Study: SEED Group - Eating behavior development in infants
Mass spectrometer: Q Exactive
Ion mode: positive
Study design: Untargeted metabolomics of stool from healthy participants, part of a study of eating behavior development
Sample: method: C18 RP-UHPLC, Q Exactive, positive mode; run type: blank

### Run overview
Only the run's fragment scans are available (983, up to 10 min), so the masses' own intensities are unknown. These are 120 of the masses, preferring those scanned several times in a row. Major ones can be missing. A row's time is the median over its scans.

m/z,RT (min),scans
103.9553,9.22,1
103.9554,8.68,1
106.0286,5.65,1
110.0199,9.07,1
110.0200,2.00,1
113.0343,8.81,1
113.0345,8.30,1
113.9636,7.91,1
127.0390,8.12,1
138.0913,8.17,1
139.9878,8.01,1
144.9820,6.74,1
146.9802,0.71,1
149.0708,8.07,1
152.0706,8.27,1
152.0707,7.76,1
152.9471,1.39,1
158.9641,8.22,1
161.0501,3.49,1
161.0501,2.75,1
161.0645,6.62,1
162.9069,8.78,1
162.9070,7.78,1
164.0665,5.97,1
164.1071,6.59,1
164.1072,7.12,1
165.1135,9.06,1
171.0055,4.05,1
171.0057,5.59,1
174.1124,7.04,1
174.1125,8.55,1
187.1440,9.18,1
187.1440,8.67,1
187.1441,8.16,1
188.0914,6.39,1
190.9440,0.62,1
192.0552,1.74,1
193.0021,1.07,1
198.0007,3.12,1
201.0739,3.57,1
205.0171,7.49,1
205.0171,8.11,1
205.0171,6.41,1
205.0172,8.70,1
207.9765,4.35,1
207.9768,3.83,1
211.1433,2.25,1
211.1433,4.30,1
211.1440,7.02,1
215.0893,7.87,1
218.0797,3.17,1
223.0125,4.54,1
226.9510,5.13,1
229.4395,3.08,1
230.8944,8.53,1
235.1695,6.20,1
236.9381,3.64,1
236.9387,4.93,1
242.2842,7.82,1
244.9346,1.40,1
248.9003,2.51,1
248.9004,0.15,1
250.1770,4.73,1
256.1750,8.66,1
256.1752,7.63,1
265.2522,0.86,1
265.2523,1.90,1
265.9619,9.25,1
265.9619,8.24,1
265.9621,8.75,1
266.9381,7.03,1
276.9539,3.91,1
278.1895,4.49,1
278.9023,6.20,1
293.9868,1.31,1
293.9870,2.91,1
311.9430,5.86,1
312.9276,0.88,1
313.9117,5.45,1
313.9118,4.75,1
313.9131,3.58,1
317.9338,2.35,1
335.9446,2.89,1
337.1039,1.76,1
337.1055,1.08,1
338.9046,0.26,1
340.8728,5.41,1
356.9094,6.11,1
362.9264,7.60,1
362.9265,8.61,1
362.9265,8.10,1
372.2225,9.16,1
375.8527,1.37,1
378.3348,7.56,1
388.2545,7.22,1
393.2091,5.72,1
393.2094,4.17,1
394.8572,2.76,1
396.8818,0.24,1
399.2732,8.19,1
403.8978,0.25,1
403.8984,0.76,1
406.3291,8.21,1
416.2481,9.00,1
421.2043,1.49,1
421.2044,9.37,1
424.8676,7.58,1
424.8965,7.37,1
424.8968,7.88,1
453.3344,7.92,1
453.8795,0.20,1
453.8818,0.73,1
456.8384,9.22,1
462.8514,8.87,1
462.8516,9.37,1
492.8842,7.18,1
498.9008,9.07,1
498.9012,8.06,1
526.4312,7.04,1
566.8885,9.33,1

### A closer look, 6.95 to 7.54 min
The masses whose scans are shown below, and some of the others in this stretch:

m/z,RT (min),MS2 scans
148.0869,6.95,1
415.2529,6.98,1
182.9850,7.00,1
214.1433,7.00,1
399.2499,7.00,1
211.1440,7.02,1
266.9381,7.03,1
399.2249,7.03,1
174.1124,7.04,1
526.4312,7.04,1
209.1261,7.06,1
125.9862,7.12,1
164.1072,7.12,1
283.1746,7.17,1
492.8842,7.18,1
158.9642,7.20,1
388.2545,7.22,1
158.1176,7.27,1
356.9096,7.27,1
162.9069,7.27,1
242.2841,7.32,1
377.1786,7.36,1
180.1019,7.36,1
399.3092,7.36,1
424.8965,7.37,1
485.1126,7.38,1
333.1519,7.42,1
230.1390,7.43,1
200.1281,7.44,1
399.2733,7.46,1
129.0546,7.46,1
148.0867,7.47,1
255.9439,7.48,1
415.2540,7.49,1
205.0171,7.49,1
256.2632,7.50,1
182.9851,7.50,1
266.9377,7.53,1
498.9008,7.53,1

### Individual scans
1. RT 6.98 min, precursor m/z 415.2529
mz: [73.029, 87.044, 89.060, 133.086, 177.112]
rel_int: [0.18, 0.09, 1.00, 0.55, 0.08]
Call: [M+H]+ of C18H38O10; best candidate, uncertain: Nonaethylene glycol, OCCOCCOCCOCCOCCOCCOCCOCCOCCO.
Chance of each structure for C18H38O10 [M+H]+: 53% Nonaethylene glycol, OCCOCCOCCOCCOCCOCCOCCOCCOCCO; 47% something else
Fragment ions: m/z 177.112 C8H17O4+; m/z 133.086 C6H13O3+; m/z 89.060 C4H9O2+; m/z 87.044 C4H7O2+; m/z 73.029 C3H5O2+

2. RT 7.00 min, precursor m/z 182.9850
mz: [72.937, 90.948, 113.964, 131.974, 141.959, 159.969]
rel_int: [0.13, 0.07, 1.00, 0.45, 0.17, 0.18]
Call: Reads as inorganic or metal-containing ion.

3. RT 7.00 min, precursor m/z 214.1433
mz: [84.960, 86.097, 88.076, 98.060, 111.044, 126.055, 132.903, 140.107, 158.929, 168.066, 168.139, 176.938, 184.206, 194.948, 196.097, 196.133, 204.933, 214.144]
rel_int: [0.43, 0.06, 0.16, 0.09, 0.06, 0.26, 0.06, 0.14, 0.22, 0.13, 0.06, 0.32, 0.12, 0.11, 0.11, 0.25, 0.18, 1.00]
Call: Best ion formula, uncertain: C11H20NO3+. The call may need more than this one scan.

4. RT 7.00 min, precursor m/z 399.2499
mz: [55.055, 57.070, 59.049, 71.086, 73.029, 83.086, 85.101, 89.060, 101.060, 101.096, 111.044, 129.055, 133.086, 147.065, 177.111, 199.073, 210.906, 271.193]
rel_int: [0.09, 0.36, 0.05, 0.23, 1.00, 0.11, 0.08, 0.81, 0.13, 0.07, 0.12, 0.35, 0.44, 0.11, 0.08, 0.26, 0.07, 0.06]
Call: [M+H]+ of C18H39O7P, probably Tri(butoxyethyl)phosphate, CCCCOCCOP(=O)(OCCOCCCC)OCCOCCCC.
Chance of each structure for C18H39O7P [M+H]+: 71% Tri(butoxyethyl)phosphate, CCCCOCCOP(=O)(OCCOCCCC)OCCOCCCC; 29% something else
Fragment ions: m/z 199.073 C6H16O5P+; m/z 177.111 C8H17O4+; m/z 147.065 C6H11O4+; m/z 133.086 C6H13O3+; m/z 129.055 C6H9O3+; m/z 111.044 C6H7O2+; m/z 101.096 C6H13O+ (*CCOCCCC); m/z 101.060 C5H9O2+; m/z 89.060 C4H9O2+; m/z 85.101 C6H13+; m/z 83.086 C6H11+; m/z 73.029 C3H5O2+; m/z 71.086 C5H11+; m/z 59.049 C3H7O+; m/z 57.070 C4H9+ (*CCCC); m/z 55.055 C4H7+

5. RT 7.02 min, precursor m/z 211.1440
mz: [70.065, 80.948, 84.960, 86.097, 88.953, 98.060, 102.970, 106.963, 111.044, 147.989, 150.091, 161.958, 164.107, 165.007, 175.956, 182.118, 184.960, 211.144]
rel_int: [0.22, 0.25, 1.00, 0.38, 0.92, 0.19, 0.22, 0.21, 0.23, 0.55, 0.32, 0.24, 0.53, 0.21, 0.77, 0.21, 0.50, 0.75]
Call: Likely formula C11H15NO2 ([M+NH4]+, ion C11H19N2O2+). Some main peaks are unassigned, so the spectrum may be mixed.

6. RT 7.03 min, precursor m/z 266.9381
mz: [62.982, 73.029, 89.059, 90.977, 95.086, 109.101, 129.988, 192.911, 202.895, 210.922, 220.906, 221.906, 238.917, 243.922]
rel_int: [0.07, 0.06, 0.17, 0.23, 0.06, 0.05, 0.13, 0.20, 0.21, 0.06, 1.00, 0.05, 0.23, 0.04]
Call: Reads as inorganic or metal-containing ion.

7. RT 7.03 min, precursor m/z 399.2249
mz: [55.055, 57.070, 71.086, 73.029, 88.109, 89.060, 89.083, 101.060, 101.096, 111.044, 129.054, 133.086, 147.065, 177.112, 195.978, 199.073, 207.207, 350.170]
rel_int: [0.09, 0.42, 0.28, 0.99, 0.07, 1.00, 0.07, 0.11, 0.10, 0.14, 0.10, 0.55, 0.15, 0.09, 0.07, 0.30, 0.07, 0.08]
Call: By mass alone: 133.086 C6H13O3+, 111.044 C6H7O2+, 101.096 C6H13O+, 101.060 C5H9O2+, 89.060 C4H9O2+, 73.029 C3H5O2+, 71.086 C5H11+, 57.070 C4H9+, 55.055 C4H7+. Commonly read as 133.086 (polyethylene glycol unit), 89.060 (polyethylene glycol unit), though other structures fit.

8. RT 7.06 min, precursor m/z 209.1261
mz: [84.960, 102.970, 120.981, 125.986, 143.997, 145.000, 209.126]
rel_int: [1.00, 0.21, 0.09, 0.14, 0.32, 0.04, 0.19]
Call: The ion is C9H18N2NaO2+. Another ion of the same compound would help confirm this. Some main peaks are unassigned, so the spectrum may be mixed.

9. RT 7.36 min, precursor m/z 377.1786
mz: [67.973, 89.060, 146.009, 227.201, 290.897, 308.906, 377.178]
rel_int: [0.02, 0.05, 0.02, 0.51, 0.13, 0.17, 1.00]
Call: Best ion formula, uncertain: C15H30NaO9+. Another ion of the same compound would help confirm this.
Fragment ions: m/z 377.178 precursor; m/z 89.060 C4H9O2+

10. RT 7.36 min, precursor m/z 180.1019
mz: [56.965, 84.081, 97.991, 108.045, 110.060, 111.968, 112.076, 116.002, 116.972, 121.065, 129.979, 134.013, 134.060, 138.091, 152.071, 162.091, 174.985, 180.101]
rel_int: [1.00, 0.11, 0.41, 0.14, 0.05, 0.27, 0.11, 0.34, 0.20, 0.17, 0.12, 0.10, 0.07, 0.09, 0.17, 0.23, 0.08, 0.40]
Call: Likely formula C10H13NO2 ([M+H]+, ion C10H14NO2+). Some main peaks are unassigned, so the spectrum may be mixed.

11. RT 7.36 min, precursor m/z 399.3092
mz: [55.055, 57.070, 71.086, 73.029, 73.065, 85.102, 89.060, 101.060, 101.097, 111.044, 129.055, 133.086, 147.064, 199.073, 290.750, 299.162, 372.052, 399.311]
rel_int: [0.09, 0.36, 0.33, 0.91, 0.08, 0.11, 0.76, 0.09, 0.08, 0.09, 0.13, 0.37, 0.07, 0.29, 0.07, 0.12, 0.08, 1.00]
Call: Formula candidates: C23H43O5+, score 0.75. If right, neutral C23H42O5, [M+H]+. If C23H43O5+: fragment formulas: 129.055 C6H9O3+, 111.044 C6H7O2+, 101.097 C6H13O+, 101.060 C5H9O2+, 85.102 C6H13+, 73.065 C4H9O+, 73.029 C3H5O2+, 71.086 C5H11+, 57.070 C4H9+, 55.055 C4H7+.

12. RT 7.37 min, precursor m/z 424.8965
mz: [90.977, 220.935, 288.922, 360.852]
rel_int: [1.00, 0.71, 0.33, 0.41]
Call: Reads as inorganic or metal-containing ion.

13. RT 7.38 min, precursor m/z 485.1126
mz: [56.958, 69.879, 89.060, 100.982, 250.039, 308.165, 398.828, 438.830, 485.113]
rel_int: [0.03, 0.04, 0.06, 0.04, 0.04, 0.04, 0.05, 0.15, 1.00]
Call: Best ion formula, uncertain: C23H21F3N2NaO3S+. Another ion of the same compound would help confirm this.

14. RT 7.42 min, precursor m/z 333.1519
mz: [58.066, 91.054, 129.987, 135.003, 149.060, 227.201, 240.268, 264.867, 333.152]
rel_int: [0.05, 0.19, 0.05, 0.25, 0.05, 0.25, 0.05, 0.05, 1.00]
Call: Best ion formula, uncertain: C18H22NO5+. What was isolated is the M+1 isotope of that ion.

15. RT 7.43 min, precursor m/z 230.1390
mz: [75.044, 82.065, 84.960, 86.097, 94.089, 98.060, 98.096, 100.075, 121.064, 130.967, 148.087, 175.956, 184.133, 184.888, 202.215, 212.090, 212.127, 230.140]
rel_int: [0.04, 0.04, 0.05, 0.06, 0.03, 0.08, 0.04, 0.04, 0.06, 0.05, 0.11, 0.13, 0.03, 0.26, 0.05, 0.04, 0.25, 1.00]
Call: Best ion formula, uncertain: C11H20NO4+.

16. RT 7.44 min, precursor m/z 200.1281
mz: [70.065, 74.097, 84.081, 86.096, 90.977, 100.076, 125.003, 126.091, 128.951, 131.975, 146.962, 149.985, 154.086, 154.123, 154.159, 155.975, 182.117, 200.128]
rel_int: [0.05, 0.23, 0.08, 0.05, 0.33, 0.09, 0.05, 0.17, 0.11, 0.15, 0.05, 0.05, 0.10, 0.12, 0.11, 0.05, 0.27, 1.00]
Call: The ion is C10H18NO3+.
Fragment ions: m/z 200.128 precursor; m/z 182.117 C10H16NO2+ loss of H2O; m/z 154.123 C9H16NO+ loss of CH2O2; m/z 154.086 C8H12NO2+ loss of C2H6O; m/z 126.091 C7H12NO+ loss of C3H6O2; m/z 100.076 C5H10NO+; m/z 86.096 C5H12N+; m/z 84.081 C5H10N+; m/z 74.097 C4H12N+; m/z 70.065 C4H8N+

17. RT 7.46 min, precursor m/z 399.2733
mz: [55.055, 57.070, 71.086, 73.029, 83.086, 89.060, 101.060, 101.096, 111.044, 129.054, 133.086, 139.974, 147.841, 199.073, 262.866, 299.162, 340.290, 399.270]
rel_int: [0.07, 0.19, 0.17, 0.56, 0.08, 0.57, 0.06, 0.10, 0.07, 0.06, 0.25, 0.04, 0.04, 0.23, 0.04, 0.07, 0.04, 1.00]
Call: By mass alone: 133.086 C6H13O3+, 111.044 C6H7O2+, 101.060 C5H9O2+, 89.060 C4H9O2+, 83.086 C6H11+, 73.029 C3H5O2+, 71.086 C5H11+, 57.070 C4H9+, 55.055 C4H7+. Commonly read as 133.086 (polyethylene glycol unit), 89.060 (polyethylene glycol unit), though other structures fit.

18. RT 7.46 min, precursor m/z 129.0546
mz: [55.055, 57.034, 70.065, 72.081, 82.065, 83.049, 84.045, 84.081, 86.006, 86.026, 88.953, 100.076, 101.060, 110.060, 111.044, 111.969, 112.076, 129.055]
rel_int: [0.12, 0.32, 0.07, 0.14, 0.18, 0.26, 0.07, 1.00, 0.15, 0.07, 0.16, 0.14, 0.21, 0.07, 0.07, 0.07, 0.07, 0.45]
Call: Precursor loses CO to 101.060, CH2O2 to 83.049, C2H2O3 to 55.055. By mass alone: 111.044 C6H7O2+, 101.060 C5H9O2+, 84.045 C4H6NO+, 83.049 C5H7O+, 57.034 C3H5O+, 55.055 C4H7+.

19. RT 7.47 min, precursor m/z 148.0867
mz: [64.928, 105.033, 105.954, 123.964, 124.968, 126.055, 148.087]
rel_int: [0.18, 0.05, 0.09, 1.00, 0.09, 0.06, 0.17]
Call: Best ion formula, uncertain: C8H10N3+. A better scan would help confirm this. Some main peaks are unassigned, so the spectrum may be mixed.

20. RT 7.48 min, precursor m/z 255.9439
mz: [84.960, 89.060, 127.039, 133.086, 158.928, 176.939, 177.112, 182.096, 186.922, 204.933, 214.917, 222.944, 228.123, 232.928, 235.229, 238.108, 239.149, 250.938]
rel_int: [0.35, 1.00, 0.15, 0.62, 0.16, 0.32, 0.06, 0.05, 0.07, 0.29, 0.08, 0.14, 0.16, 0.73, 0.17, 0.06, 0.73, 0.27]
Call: Reads as inorganic or metal-containing ion.

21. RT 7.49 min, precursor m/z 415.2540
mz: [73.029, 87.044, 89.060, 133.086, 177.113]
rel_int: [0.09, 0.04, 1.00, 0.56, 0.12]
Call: [M+H]+ of C18H38O10; best candidate, uncertain: Nonaethylene glycol, OCCOCCOCCOCCOCCOCCOCCOCCOCCO.
Chance of each structure for C18H38O10 [M+H]+: 54% Nonaethylene glycol, OCCOCCOCCOCCOCCOCCOCCOCCOCCO; 46% something else
Fragment ions: m/z 177.113 C8H17O4+; m/z 133.086 C6H13O3+; m/z 89.060 C4H9O2+; m/z 87.044 C4H7O2+; m/z 73.029 C3H5O2+

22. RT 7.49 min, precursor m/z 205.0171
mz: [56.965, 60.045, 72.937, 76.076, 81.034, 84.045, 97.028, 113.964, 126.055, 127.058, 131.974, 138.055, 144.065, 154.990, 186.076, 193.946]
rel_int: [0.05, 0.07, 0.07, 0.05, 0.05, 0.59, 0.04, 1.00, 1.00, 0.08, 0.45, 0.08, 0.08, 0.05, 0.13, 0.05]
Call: Reads as inorganic or metal-containing ion. A better scan would help confirm this.

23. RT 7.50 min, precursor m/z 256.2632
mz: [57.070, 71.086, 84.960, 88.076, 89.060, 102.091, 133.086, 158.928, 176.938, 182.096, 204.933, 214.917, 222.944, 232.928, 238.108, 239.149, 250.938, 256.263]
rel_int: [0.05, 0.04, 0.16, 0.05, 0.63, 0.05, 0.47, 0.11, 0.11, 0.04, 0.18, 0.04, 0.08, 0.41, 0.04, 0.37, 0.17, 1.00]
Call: The ion is C16H34NO+. A better scan would help confirm this. Some main peaks are unassigned, so the spectrum may be mixed.

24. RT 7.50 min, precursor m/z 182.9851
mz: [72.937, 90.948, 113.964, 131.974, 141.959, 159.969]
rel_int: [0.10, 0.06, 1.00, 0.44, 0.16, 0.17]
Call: Reads as inorganic or metal-containing ion.

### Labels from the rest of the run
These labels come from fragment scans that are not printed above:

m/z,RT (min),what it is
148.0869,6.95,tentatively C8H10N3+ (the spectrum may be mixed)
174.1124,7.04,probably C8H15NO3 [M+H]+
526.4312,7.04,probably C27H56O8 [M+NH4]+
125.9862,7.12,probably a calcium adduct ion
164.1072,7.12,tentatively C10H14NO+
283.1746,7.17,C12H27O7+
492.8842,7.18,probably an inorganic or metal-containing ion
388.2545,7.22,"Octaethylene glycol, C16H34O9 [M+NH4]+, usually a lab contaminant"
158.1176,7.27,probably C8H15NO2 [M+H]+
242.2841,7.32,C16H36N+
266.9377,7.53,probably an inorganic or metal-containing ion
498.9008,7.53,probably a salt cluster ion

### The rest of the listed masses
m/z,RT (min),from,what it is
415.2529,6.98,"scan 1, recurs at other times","tentatively Nonaethylene glycol, C18H38O10 [M+H]+, usually a lab contaminant (perhaps background, or a peak's tail)"
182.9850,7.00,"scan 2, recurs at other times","probably an inorganic or metal-containing ion (perhaps background, or a peak's tail)"
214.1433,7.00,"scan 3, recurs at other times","tentatively C11H20NO3+ (perhaps background, or a peak's tail)"
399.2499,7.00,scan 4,"likely Tri(butoxyethyl)phosphate, C18H39O7P [M+H]+, usually a lab contaminant"
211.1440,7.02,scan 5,probably C11H15NO2 [M+NH4]+ (the spectrum may be mixed)
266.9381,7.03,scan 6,probably an inorganic or metal-containing ion
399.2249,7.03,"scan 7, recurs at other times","unlabelled (perhaps background, or a peak's tail)"
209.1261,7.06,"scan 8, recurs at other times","probably C9H18N2NaO2+ (the spectrum may be mixed) (perhaps background, or a peak's tail)"
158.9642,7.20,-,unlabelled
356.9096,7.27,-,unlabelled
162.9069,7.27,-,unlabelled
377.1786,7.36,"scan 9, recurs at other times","tentatively C15H30NaO9+ (perhaps background, or a peak's tail)"
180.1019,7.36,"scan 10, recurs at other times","probably C10H13NO2 [M+H]+ (the spectrum may be mixed) (perhaps background, or a peak's tail)"
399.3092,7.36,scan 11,unlabelled
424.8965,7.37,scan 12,probably an inorganic or metal-containing ion
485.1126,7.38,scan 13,tentatively C23H21F3N2NaO3S+
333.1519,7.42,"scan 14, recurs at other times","perhaps an isotope peak of C18H22NO5+ (perhaps background, or a peak's tail)"
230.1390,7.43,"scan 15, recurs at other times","tentatively C11H20NO4+ (perhaps background, or a peak's tail)"
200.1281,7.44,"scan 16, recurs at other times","C10H18NO3+ (perhaps background, or a peak's tail)"
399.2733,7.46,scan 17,unlabelled
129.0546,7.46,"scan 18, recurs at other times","unlabelled (perhaps background, or a peak's tail)"
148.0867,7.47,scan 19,tentatively C8H10N3+ (the spectrum may be mixed)
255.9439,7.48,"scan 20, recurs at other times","probably an inorganic or metal-containing ion (perhaps background, or a peak's tail)"
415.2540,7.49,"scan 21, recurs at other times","tentatively Nonaethylene glycol, C18H38O10 [M+H]+, usually a lab contaminant (perhaps background, or a peak's tail)"
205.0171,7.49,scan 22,probably an inorganic or metal-containing ion
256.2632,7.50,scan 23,probably C16H34NO+ (the spectrum may be mixed)
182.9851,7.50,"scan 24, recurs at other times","probably an inorganic or metal-containing ion (perhaps background, or a peak's tail)"